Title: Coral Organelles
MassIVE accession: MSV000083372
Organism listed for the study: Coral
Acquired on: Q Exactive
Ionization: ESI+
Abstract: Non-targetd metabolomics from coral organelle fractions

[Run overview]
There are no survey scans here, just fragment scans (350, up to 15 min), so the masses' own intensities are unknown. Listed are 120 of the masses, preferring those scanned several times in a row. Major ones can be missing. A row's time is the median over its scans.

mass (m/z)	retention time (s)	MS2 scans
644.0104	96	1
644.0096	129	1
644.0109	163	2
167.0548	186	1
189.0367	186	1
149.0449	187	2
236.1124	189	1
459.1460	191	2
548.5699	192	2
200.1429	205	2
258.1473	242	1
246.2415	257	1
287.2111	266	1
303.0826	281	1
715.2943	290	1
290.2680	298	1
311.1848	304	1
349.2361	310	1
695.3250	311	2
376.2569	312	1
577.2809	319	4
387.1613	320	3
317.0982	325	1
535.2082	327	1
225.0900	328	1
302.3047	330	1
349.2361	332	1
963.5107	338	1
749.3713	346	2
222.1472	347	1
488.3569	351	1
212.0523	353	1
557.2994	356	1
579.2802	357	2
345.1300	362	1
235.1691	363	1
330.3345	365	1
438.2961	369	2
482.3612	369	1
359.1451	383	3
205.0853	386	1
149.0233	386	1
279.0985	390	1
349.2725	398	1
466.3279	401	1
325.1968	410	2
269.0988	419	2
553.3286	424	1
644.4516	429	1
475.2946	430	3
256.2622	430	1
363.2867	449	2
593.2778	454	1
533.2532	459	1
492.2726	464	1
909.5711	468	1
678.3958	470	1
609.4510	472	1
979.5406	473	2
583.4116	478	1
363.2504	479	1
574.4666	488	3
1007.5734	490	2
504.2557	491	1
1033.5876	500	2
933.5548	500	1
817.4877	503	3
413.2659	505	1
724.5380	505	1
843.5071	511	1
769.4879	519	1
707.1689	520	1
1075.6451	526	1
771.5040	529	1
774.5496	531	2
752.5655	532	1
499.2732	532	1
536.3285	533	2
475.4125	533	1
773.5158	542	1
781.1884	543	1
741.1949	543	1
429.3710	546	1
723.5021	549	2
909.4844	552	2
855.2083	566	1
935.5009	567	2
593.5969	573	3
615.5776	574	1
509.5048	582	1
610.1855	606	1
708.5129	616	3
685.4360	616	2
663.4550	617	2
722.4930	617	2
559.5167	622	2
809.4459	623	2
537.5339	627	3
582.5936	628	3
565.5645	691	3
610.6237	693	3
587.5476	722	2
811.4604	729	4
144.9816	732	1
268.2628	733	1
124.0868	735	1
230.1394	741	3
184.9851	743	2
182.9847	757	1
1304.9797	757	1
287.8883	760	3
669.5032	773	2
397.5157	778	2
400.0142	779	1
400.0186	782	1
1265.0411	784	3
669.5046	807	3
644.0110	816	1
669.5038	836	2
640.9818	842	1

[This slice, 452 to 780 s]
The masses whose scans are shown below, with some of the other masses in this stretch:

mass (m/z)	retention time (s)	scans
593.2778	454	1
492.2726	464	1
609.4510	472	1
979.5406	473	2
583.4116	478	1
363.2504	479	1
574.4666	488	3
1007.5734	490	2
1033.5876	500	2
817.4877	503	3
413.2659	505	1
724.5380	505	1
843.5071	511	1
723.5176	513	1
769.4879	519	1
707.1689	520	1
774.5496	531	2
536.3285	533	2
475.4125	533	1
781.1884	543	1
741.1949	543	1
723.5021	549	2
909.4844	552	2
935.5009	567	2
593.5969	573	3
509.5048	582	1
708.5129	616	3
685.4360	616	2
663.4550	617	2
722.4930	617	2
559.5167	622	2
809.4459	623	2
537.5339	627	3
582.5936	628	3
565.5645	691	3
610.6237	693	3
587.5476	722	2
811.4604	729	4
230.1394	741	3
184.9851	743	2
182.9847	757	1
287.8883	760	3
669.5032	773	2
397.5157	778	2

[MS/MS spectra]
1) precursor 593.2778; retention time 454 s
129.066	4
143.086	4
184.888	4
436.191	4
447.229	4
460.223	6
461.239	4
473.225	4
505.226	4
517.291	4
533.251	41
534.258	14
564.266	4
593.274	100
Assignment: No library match. No formula scored well. Fragments with one fitting formula: 143.086 C11H11+, 129.066 C5H9N2O2+.

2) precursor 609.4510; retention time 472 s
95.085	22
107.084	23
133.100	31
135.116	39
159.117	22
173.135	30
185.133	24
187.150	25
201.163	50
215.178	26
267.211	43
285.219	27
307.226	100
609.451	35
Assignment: Ion formula C39H61O5+; adduct and structure open. This scan alone may not settle the call.

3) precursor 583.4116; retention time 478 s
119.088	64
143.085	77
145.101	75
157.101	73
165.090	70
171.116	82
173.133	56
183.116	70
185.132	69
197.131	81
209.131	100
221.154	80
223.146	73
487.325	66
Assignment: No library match. No formula scored well. Fragments with one fitting formula: 173.133 C13H17+, 157.101 C12H13+, 145.101 C11H13+.

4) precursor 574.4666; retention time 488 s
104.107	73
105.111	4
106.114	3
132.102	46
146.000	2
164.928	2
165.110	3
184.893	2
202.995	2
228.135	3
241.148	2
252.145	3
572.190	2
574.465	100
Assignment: Best ion formula, uncertain: C32H64NO7+. Confidence 0.88. Class: Organonitrogen compounds. This scan alone may not settle the call.
Peak formulas, by exact mass:
104.107 C5H14NO+
132.102 C6H14NO2+
574.465 C32H64NO7+ (precursor)

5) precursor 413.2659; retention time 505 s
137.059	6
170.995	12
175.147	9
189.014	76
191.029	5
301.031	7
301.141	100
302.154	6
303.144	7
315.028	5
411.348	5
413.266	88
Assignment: Tentatively Dioctyl Phthalate, CCCCCCCCOC(=O)c1ccccc1C(=O)OCCCCCCCC or a related isomer (C24H38O4, [M+Na]+). Confidence 0.56. Class: Benzene and substituted derivatives.
Peak formulas, by exact mass:
175.147 C13H19+
301.141 C16H22NaO4+
413.266 C24H38NaO4+ (precursor)

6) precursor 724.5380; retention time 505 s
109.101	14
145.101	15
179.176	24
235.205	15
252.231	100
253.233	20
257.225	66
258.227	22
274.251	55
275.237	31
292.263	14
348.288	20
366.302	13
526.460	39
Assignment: Ion formula C41H74NO9+; adduct and structure open.

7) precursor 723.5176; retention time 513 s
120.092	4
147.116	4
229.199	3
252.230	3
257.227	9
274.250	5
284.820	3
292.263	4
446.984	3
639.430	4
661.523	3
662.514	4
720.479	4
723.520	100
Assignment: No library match. No formula scored well.

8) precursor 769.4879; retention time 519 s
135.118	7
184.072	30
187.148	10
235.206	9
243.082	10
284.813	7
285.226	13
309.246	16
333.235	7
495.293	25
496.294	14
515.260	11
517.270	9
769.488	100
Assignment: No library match. No formula scored well. Fragments with one fitting formula: 135.118 C10H15+.

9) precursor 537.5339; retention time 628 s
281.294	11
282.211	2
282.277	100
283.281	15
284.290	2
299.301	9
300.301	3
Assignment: Best ion formula, uncertain: C34H69N2O2+. This scan alone may not settle the call.

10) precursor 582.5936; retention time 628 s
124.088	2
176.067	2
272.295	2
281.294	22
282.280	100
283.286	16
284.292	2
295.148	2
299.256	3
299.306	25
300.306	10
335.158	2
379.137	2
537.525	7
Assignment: Tentatively N-[2-(hexadecanoylamino)ethyl]octadecanamide, CCCCCCCCCCCCCCCCCC(=O)NCCNC(=O)CCCCCCCCCCCCCCC or a related isomer (C36H72N2O2, [M+NH4]+). Confidence 0.69.
Peak formulas, by exact mass:
281.294 C18H37N2+
282.280 C18H36NO+
299.306 C18H39N2O+

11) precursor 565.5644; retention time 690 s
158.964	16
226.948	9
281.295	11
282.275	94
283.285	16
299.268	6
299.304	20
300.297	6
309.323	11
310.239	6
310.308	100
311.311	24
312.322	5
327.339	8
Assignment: Ion formula C36H73N2O2+; adduct and structure open. This scan alone may not settle the call.

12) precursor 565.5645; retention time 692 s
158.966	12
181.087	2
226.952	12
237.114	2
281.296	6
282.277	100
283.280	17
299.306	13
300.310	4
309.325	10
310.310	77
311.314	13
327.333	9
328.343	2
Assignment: Best ion formula, uncertain: C36H73N2O2+. This scan alone may not settle the call.

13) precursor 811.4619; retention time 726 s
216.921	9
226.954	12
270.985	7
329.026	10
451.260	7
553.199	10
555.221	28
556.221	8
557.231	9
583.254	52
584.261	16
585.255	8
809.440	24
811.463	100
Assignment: Best ion formula, uncertain: C44H68NaO12+. Confidence 0.53.
Peak formulas, by exact mass:
555.221 C28H36NaO10+
583.254 C30H40NaO10+
584.261 C30H41NaO10+•
811.463 C44H68NaO12+ (precursor)

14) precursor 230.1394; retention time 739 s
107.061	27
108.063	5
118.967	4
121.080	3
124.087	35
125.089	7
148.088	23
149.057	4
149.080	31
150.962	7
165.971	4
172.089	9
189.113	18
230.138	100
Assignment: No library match. No formula scored well. Fragments with one fitting formula: 124.087 C6H10N3+, 107.061 C6H7N2+.

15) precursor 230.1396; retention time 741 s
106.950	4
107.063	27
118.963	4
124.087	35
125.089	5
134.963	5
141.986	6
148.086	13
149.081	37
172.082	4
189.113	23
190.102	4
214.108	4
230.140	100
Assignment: Ion formula C12H16N5+; adduct and structure open. Confidence 0.98. Class: Diazines. This scan alone may not settle the call.
Peak formulas, by exact mass:
124.087 C6H10N3+
148.086 C8H10N3+ (C4H6N2 lost)
149.081 C7H9N4+ (C5H7N lost)
189.113 C10H13N4+ (C2H3N lost)
214.108 C11H12N5+ (CH4 lost)
230.140 C12H16N5+ (precursor)

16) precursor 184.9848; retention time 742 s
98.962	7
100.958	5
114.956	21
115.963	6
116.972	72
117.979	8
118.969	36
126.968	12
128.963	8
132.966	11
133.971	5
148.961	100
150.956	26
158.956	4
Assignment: Likely inorganic or metal-containing ion. Confidence 0.80.

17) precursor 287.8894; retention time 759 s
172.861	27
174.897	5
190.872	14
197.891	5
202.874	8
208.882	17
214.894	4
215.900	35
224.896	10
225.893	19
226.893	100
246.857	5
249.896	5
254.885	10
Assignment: Likely inorganic or metal-containing ion. Confidence 0.80.

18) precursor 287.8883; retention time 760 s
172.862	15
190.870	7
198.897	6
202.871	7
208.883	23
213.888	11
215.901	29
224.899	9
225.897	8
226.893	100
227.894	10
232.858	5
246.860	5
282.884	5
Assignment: Likely inorganic or metal-containing ion. Confidence 0.80.

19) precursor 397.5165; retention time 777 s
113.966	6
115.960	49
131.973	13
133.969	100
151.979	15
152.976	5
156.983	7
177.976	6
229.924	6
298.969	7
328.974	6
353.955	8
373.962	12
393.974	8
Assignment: Likely inorganic or metal-containing ion. Confidence 0.80.

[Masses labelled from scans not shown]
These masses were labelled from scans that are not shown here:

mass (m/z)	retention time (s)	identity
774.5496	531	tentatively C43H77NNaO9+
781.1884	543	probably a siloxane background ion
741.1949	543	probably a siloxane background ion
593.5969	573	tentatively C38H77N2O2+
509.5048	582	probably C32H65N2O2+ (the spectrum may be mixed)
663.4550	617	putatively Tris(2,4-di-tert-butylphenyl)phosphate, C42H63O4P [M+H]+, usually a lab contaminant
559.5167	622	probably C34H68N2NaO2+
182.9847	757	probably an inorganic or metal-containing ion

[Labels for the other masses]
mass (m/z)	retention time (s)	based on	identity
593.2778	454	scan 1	unlabelled
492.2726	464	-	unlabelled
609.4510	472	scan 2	probably C39H61O5+
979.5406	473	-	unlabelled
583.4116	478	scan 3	unlabelled
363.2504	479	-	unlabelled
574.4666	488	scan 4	tentatively C32H64NO7+
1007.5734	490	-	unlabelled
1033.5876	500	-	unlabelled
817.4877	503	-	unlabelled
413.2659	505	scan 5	tentatively Dioctyl Phthalate or an isomer, C24H38O4 [M+Na]+, usually a lab contaminant
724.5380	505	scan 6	probably C41H74NO9+
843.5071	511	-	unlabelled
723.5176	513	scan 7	unlabelled
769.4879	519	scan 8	unlabelled
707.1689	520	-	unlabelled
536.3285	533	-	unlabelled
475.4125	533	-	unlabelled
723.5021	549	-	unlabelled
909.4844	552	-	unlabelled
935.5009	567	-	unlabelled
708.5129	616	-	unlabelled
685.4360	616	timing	probably [M+Na]+ of the molecule that gives 663.4550 (putatively Tris(2,4-di-tert-butylphenyl)phosphate), usually a lab contaminant
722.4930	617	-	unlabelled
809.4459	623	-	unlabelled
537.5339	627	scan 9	tentatively C34H69N2O2+
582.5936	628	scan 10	tentatively N-[2-(hexadecanoylamino)ethyl]octadecanamide or an isomer, C36H72N2O2 [M+NH4]+, usually a lab contaminant
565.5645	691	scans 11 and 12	probably C36H73N2O2+
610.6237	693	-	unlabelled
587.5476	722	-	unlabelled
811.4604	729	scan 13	tentatively C44H68NaO12+
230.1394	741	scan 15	probably C12H16N5+
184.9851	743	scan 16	probably an inorganic or metal-containing ion
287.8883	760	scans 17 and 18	probably an inorganic or metal-containing ion
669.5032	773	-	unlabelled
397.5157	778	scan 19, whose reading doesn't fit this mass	unlabelled

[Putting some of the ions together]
- At 617 s, 2 masses probably come from one molecule, putatively Tris(2,4-di-tert-butylphenyl)phosphate (C42H63O4P), usually a lab contaminant: 663.4550 [M+H]+ and 685.4360 [M+Na]+.